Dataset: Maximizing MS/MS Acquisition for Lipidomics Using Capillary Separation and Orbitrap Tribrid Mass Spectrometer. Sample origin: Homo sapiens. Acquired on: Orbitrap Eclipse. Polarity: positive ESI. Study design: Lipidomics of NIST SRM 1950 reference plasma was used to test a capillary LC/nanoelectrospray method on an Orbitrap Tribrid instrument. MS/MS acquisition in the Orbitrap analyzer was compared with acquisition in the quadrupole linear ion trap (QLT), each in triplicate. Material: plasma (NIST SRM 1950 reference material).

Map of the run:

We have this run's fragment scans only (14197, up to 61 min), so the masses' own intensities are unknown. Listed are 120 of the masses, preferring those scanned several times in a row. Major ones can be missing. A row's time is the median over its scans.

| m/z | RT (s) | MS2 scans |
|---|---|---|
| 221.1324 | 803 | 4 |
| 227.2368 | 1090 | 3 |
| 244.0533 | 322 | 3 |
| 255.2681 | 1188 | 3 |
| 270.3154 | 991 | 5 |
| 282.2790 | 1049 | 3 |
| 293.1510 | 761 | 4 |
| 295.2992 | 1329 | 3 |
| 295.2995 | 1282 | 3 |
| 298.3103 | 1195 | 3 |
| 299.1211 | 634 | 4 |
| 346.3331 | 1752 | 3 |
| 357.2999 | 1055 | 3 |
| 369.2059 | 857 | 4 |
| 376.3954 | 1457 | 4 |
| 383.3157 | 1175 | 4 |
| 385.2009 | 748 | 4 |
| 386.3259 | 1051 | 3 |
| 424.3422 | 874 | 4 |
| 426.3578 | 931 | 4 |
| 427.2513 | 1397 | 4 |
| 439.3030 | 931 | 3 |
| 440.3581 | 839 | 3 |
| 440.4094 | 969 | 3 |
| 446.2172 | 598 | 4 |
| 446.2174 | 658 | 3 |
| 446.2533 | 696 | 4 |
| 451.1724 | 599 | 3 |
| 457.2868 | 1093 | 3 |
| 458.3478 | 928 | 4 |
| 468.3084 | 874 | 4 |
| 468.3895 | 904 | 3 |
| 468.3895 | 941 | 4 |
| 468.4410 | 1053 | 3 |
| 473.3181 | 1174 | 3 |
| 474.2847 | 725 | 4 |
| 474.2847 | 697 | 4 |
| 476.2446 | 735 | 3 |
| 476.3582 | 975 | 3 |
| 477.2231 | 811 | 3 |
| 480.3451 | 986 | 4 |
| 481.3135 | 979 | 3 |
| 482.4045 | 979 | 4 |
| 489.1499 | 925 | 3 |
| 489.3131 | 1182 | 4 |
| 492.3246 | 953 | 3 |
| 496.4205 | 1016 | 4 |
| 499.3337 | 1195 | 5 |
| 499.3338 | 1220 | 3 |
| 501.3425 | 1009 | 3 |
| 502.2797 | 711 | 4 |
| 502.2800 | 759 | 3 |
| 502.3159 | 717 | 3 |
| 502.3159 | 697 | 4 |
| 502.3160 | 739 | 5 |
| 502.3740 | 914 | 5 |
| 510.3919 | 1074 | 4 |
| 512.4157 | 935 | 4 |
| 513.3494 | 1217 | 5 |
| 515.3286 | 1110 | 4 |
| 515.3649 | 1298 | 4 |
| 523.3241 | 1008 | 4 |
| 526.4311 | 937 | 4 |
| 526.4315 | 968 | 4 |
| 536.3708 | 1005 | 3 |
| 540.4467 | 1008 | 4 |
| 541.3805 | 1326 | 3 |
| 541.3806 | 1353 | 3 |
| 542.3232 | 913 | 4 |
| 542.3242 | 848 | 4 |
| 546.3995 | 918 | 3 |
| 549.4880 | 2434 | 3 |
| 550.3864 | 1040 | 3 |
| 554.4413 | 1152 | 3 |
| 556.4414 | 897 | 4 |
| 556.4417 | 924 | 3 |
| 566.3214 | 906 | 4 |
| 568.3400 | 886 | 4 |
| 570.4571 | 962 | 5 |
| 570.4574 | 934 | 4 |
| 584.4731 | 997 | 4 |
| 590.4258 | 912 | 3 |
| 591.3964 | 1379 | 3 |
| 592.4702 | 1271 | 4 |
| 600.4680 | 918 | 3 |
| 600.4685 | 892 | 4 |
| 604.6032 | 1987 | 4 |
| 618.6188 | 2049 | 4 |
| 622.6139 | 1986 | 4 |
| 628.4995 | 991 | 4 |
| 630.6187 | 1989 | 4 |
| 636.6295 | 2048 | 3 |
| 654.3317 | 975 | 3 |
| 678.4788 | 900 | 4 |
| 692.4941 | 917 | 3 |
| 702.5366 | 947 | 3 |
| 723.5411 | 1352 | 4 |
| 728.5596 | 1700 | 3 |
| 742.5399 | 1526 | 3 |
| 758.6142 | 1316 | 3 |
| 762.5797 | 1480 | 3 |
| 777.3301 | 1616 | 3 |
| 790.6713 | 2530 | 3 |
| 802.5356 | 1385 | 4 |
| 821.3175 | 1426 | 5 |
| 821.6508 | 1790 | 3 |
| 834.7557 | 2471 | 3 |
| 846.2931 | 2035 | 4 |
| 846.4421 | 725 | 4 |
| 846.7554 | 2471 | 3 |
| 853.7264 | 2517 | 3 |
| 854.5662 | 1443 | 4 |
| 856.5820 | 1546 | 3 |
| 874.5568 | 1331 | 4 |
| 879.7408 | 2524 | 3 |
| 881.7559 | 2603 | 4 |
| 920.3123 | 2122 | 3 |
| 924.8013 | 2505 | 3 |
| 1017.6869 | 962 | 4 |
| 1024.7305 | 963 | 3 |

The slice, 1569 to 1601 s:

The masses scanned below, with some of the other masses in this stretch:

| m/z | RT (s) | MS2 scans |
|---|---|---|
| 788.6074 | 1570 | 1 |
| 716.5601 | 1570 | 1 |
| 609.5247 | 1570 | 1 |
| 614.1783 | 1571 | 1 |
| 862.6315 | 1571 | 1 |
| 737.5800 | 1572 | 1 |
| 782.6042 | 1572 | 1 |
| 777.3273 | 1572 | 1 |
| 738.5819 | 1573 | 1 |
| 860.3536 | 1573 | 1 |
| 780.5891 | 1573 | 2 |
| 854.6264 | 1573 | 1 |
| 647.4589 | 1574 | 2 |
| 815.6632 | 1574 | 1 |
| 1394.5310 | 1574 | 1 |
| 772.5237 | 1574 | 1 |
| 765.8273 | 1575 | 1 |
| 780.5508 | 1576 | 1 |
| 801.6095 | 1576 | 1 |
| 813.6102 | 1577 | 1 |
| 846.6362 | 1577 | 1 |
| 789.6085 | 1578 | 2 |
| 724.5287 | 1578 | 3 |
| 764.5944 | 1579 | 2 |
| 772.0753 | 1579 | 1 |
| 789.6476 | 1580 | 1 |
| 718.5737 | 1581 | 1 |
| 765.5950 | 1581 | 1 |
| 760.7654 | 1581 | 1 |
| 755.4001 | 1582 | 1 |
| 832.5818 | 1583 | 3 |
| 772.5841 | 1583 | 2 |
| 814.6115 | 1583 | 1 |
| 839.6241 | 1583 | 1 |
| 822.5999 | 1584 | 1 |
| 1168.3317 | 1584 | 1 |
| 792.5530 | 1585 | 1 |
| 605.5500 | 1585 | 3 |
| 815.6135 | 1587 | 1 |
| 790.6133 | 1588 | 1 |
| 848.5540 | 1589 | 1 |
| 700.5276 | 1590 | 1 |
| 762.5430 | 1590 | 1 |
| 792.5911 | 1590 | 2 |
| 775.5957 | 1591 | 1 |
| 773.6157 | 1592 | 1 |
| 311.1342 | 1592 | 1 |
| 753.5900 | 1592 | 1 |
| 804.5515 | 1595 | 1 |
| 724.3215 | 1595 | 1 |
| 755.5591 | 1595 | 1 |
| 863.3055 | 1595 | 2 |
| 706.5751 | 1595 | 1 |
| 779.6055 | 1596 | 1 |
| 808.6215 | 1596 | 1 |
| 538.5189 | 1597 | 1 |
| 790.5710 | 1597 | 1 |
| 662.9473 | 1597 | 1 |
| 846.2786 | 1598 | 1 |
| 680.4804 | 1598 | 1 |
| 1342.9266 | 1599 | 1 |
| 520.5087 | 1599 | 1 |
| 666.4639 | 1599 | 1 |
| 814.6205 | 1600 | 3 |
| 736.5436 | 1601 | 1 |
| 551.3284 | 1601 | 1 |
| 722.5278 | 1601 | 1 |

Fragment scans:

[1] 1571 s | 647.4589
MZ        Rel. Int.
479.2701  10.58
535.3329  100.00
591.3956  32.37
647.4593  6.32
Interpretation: [M+H]+ of C42H63O3P; probably Irgafos 168, CC(C)(C)c1ccc(OP(Oc2ccc(C(C)(C)C)cc2C(C)(C)C)Oc2ccc(C(C)(C)C)cc2C(C)(C)C)c(C(C)(C)C)c1 or a near isomer. Likely class: Benzene and substituted derivatives.
Chance of each structure for C42H63O3P [M+H]+: Irgafos 168, CC(C)(C)c1ccc(OP(Oc2ccc(C(C)(C)C)cc2C(C)(C)C)Oc2ccc(C(C)(C)C)cc2C(C)(C)C)c(C(C)(C)C)c1: 0.41; something else: 0.59
Assigned peaks: m/z 479.2701 C30H40O3P+; m/z 535.3329 C34H48O3P+; m/z 591.3956 C38H56O3P+ loss of C4H8; m/z 647.4593 precursor

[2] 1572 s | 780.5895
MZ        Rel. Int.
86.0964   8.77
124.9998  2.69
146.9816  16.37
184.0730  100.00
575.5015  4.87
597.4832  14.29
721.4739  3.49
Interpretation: Ion formula probably C45H83NO7P+.
Assigned peaks: m/z 86.0964 C5H12N+; m/z 184.0730 C5H15NO4P+; m/z 575.5015 C37H67O4+; m/z 597.4832 C32H70O7P+

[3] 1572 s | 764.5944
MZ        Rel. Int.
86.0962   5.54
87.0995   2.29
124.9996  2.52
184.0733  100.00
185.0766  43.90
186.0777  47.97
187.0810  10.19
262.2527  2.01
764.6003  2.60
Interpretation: Ion formula probably C45H83NO6P+. This ion alone may not settle the call.

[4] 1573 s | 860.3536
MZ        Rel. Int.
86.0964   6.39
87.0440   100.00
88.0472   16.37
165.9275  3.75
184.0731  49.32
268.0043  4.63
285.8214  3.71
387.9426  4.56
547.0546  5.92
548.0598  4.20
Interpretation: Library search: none. Formula: undetermined. By mass alone: 87.0440 C4H7O2+, 86.0964 C5H12N+.

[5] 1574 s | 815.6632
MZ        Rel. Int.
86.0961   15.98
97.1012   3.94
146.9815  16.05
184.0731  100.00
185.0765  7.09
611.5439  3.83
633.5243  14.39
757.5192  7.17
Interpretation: A weak lead: PC O-38:3, C46H88NO7P, [M+NH4]+.
Assigned peaks: m/z 86.0961 C5H12N+; m/z 184.0731 C5H15NO4P+

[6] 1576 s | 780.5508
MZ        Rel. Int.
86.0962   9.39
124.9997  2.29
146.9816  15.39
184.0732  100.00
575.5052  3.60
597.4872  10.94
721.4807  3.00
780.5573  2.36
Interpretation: Ion formula probably C42H80NNaO8P+. Likely class: Glycerophospholipids.
Assigned peaks: m/z 86.0962 C5H12N+; m/z 146.9816 C2H5NaO4P+; m/z 597.4872 C39H65O4+; m/z 780.5573 precursor

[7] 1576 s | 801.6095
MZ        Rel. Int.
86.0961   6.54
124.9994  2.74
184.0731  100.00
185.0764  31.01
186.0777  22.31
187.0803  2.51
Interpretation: Ion formula probably C42H87N2NaO8P+. This spectrum alone may not be enough to confirm it.
Assigned peaks: m/z 86.0961 C5H12N+

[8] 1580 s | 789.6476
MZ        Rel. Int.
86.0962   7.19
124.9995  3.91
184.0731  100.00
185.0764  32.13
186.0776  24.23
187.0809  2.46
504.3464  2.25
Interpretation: Ion formula probably C44H90N2O7P+.
Assigned peaks: m/z 86.0962 C5H12N+; m/z 184.0731 C5H15NO4P+

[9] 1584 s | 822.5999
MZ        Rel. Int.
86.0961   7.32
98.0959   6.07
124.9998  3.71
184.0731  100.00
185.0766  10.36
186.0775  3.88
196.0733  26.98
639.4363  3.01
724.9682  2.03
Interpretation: Composition C47H85NO8P+; not identified further. Likely class: Glycerophospholipids.
Assigned peaks: m/z 86.0961 C5H12N+; m/z 98.0959 C6H12N+; m/z 184.0731 C5H15NO4P+; m/z 196.0733 C6H15NO4P+

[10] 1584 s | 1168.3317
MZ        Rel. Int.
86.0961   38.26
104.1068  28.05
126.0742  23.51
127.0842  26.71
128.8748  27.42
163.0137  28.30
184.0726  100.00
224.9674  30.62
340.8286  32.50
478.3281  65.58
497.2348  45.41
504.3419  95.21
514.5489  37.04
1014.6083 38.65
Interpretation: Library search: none. Formula: undetermined. By mass alone: 104.1068 C5H14NO+, 86.0961 C5H12N+.

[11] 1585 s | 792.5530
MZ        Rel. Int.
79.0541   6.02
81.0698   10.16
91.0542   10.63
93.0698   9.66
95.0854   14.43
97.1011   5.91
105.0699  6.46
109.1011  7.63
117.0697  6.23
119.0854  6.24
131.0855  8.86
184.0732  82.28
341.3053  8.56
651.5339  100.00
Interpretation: Ion formula probably C45H79NO8P+. Likely class: Glycerophospholipids.
Assigned peaks: m/z 79.0541 C6H7+; m/z 81.0698 C6H9+; m/z 91.0542 C7H7+; m/z 93.0698 C7H9+; m/z 95.0854 C7H11+; m/z 97.1011 C7H13+; m/z 105.0699 C8H9+; m/z 109.1011 C8H13+; m/z 117.0697 C9H9+; m/z 119.0854 C9H11+; m/z 131.0855 C10H11+; m/z 184.0732 C5H15NO4P+; m/z 341.3053 C21H41O3+; m/z 651.5339 C43H71O4+

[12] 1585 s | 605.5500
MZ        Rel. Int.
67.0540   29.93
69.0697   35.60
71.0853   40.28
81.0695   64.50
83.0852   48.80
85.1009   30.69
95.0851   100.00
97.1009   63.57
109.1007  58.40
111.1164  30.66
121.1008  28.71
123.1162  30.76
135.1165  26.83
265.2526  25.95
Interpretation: Ion formula probably C39H73O4+.
Assigned peaks: m/z 67.0540 C5H7+; m/z 69.0697 C5H9+; m/z 71.0853 C5H11+; m/z 81.0695 C6H9+; m/z 83.0852 C6H11+; m/z 85.1009 C6H13+; m/z 95.0851 C7H11+; m/z 97.1009 C7H13+; m/z 109.1007 C8H13+; m/z 111.1164 C8H15+; m/z 121.1008 C9H13+; m/z 123.1162 C9H15+; m/z 135.1165 C10H15+; m/z 265.2526 C18H33O+

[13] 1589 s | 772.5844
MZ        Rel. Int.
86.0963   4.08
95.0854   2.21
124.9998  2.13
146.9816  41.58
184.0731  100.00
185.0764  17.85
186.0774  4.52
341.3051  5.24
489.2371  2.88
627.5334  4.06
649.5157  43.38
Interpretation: Ion C43H83NO8P+, likely [M+H]+ of C43H82NO8P; structure open. Likely class: Glycerophospholipids.
Assigned peaks: m/z 86.0963 C5H12N+; m/z 184.0731 C5H15NO4P+; m/z 341.3051 C21H41O3+; m/z 627.5334 C41H71O4+; m/z 649.5157 C36H74O7P+

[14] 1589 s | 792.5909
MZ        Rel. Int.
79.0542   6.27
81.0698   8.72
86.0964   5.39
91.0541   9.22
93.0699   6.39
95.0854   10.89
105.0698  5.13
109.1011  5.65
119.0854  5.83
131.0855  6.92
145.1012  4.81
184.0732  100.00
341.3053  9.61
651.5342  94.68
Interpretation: Lipid: PC O-38:6 (C46H82NO7P, [M+H]+).
Assigned peaks: m/z 79.0542 C6H7+; m/z 81.0698 C6H9+; m/z 86.0964 C5H12N+; m/z 91.0541 C7H7+; m/z 93.0699 C7H9+; m/z 95.0854 C7H11+; m/z 105.0698 C8H9+; m/z 109.1011 C8H13+; m/z 119.0854 C9H11+; m/z 131.0855 C10H11+; m/z 145.1012 C11H13+; m/z 184.0732 C5H15NO4P+; m/z 341.3053 C21H41O3+; m/z 651.5342 C43H71O4+

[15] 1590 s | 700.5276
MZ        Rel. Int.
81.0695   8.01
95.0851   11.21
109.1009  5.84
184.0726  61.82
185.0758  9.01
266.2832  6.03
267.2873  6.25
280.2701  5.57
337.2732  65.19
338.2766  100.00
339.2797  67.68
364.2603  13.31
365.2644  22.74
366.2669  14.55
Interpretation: Composition C39H75NO7P+; not identified further. Likely class: Glycerophospholipids.
Assigned peaks: m/z 81.0695 C6H9+; m/z 95.0851 C7H11+; m/z 109.1009 C8H13+; m/z 184.0726 C5H15NO4P+; m/z 266.2832 C18H36N+; m/z 337.2732 C21H37O3+; m/z 364.2603 C18H39NO4P+

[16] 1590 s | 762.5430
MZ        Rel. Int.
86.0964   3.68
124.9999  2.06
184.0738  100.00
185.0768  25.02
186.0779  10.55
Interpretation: Lipid: PC O-36:7 (C44H76NO7P, [M+H]+).
Assigned peaks: m/z 184.0738 C5H15NO4P+

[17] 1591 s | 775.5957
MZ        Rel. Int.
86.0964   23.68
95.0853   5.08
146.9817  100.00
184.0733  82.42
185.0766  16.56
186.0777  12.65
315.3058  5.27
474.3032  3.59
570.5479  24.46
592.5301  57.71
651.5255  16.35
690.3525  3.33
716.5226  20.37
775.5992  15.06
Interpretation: Ion formula probably C42H84N2O8P+. This scan alone may not settle the call.
Assigned peaks: m/z 86.0964 C5H12N+; m/z 95.0853 C7H11+; m/z 184.0733 C5H15NO4P+; m/z 592.5301 C37H70NO4+; m/z 716.5226 C39H75NO8P+ loss of C3H9N; m/z 775.5992 precursor

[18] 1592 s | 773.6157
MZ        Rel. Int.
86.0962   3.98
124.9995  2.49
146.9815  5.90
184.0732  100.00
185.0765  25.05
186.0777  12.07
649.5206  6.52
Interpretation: Likely the lipid SM 38:2;O3 (C43H85N2O7P, [M+H]+).
Assigned peaks: m/z 184.0732 C5H15NO4P+

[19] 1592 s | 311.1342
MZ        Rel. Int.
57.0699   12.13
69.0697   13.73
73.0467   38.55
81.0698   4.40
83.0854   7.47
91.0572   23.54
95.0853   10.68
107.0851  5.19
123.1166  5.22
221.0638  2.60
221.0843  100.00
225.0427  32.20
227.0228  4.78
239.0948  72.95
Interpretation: Reads as siloxane background ion.

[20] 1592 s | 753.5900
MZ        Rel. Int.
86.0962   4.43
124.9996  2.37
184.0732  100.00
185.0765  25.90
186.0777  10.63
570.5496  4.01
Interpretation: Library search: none. Tentative formulas, best first: C43H82N2O6P+, score 0.49.

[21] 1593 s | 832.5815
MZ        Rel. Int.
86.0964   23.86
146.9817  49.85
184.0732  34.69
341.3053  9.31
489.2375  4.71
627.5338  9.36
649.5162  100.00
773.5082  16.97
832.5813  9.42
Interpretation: Ion C46H84NNaO8P+, likely [M+Na]+ of C46H84NO8P; structure open. Likely class: Glycerophospholipids.
Assigned peaks: m/z 86.0964 C5H12N+; m/z 146.9817 C2H5NaO4P+; m/z 341.3053 C21H41O3+; m/z 489.2375 C25H39NaO6P+; m/z 627.5338 C41H71O4+; m/z 773.5082 C43H75NaO8P+ loss of C3H9N; m/z 832.5813 precursor

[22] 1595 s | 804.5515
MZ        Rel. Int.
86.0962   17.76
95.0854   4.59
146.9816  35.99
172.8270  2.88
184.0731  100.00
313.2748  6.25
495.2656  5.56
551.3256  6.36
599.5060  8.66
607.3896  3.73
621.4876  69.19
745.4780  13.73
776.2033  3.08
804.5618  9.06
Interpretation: Ion formula probably C44H80NNaO8P+. Likely class: Glycerophospholipids.
Assigned peaks: m/z 86.0962 C5H12N+; m/z 95.0854 C7H11+; m/z 146.9816 C2H5NaO4P+; m/z 621.4876 C41H65O4+; m/z 745.4780 C41H71NaO8P+ loss of C3H9N

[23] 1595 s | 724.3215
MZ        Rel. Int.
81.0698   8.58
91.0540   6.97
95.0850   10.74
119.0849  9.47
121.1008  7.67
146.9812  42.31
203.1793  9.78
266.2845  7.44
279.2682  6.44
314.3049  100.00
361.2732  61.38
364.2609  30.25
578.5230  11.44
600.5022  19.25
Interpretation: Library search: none. Formula: undetermined. By mass alone: 121.1008 C9H13+, 119.0849 C9H11+, 95.0850 C7H11+, 91.0540 C7H7+, 81.0698 C6H9+.

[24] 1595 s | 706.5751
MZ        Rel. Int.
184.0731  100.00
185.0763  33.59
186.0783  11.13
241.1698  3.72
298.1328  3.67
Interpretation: Level 3: PC O-31:0 | C39H80NO7P | [M+H]+.
Assigned peaks: m/z 184.0731 C5H15NO4P+

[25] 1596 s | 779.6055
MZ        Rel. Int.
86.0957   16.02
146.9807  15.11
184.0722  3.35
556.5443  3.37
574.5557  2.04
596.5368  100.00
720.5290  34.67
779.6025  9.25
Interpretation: Ion C43H85N2NaO6P+, likely [M+Na]+ of C43H85N2O6P; structure open. Likely class: Sphingolipids.
Assigned peaks: m/z 86.0957 C5H12N+; m/z 146.9807 C2H5NaO4P+; m/z 720.5290 C40H76NNaO6P+ loss of C3H9N; m/z 779.6025 precursor

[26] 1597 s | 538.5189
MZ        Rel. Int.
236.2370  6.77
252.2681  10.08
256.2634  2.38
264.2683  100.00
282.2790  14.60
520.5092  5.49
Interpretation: [M+H]+ of Cer 18:1;O2/16:0, C34H67NO3 (rule-based lipid annotation).
Assigned peaks: m/z 236.2370 C16H30N+; m/z 252.2681 C17H34N+; m/z 264.2683 C18H34N+; m/z 282.2790 C18H36NO+; m/z 520.5092 C34H66NO2+ loss of H2O

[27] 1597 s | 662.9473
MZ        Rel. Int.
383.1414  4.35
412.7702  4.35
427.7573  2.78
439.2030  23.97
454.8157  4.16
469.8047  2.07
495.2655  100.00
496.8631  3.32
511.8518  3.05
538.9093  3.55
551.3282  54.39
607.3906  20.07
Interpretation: Reads as inorganic or metal-containing ion.

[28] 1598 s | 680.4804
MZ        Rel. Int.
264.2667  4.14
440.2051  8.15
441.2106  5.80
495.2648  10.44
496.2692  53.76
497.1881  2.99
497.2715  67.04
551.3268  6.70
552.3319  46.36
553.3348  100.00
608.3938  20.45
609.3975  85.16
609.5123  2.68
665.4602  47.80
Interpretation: Ion formula probably C42H67NO4P+. This spectrum alone may not be enough to confirm it.

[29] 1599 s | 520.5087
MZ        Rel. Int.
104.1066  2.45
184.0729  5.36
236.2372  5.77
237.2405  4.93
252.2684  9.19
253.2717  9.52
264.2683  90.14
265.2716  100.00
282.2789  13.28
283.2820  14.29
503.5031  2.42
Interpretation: Comes out with scan 26, and the two masses fit one molecule, C34H67NO3, as [M+H]+ there and [M+H-H2O]+ here. Cer 18:1;O2/16:0, C34H67NO3, [M+H-H2O]+; ceramide by its class-specific fragments.
Assigned peaks: m/z 236.2372 C16H30N+; m/z 252.2684 C17H34N+; m/z 264.2683 C18H34N+; m/z 282.2789 C18H36NO+

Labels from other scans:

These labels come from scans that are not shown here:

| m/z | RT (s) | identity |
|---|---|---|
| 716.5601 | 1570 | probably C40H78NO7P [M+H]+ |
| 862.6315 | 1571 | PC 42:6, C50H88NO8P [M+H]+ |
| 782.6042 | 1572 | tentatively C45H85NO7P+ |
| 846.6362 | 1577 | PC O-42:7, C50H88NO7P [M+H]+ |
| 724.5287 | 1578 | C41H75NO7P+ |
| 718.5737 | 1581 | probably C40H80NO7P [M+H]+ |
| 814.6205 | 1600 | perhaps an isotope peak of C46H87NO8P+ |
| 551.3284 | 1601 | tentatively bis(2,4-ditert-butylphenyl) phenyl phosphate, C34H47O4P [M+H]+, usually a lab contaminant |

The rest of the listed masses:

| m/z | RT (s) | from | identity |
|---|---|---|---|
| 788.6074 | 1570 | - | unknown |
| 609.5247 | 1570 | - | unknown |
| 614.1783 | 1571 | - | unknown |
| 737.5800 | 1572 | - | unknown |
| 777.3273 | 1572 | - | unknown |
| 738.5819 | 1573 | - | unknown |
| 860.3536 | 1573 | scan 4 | unknown |
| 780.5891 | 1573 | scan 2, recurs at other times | tentatively C45H83NO7P+ (perhaps background, or a peak's tail) |
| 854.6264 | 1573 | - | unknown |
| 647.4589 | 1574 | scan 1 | likely Irgafos 168 or an isomer, C42H63O3P [M+H]+, usually a lab contaminant |
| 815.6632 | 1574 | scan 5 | tentatively PC O-38:3, C46H88NO7P [M+NH4]+ |
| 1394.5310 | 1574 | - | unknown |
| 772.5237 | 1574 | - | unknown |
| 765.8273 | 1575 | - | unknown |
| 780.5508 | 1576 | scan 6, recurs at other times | tentatively C42H80NNaO8P+ (perhaps background, or a peak's tail) |
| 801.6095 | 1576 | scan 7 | tentatively C42H87N2NaO8P+ |
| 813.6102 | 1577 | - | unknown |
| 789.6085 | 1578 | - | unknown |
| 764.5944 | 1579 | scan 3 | tentatively C45H83NO6P+ |
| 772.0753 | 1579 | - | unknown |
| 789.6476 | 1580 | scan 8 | tentatively C44H90N2O7P+ |
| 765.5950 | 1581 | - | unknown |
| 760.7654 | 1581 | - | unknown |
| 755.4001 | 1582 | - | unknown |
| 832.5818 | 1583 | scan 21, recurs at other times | probably C46H84NO8P [M+Na]+ (perhaps background, or a peak's tail) |
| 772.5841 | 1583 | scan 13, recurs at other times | probably C43H82NO8P [M+H]+ (perhaps background, or a peak's tail) |
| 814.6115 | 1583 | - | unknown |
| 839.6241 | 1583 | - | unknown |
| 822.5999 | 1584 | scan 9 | C47H85NO8P+ |
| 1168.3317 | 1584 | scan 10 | unknown |
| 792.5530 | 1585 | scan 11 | tentatively C45H79NO8P+ |
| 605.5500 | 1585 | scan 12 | tentatively C39H73O4+ |
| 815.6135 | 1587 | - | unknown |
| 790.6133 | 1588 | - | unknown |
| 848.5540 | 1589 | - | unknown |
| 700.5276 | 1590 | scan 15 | C39H75NO7P+ |
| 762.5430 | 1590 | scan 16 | PC O-36:7, C44H76NO7P [M+H]+ |
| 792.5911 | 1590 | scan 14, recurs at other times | PC O-38:6, C46H82NO7P [M+H]+ (perhaps background, or a peak's tail) |
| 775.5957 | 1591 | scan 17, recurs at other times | tentatively C42H84N2O8P+ (perhaps background, or a peak's tail) |
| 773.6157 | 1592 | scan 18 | likely SM 38:2;O3, C43H85N2O7P [M+H]+ |
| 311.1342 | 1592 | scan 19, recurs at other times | probably a siloxane background ion (perhaps background, or a peak's tail) |
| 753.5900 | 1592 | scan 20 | unknown |
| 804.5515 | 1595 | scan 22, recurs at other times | tentatively C44H80NNaO8P+ (perhaps background, or a peak's tail) |
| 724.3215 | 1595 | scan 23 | unknown |
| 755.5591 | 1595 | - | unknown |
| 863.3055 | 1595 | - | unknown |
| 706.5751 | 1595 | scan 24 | PC O-31:0, C39H80NO7P [M+H]+ |
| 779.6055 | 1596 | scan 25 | probably C43H85N2O6P [M+Na]+ |
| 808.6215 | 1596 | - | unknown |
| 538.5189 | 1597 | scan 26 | Cer 18:1;O2/16:0, C34H67NO3 [M+H]+ |
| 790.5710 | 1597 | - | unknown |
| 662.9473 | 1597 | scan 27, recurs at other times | probably an inorganic or metal-containing ion (perhaps background, or a peak's tail) |
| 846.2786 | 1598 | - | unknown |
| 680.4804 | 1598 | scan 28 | tentatively C42H67NO4P+ |
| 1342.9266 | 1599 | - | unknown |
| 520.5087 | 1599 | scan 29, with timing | probably [M+H-H2O]+ of the molecule that gives 538.5189 (Cer 18:1;O2/16:0) |
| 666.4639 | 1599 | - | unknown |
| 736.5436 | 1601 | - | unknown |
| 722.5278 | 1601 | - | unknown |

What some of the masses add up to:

- At 1597 s, 2 masses probably come from one molecule, Cer 18:1;O2/16:0 (C34H67NO3): 538.5189 [M+H]+ and 520.5087 [M+H-H2O]+.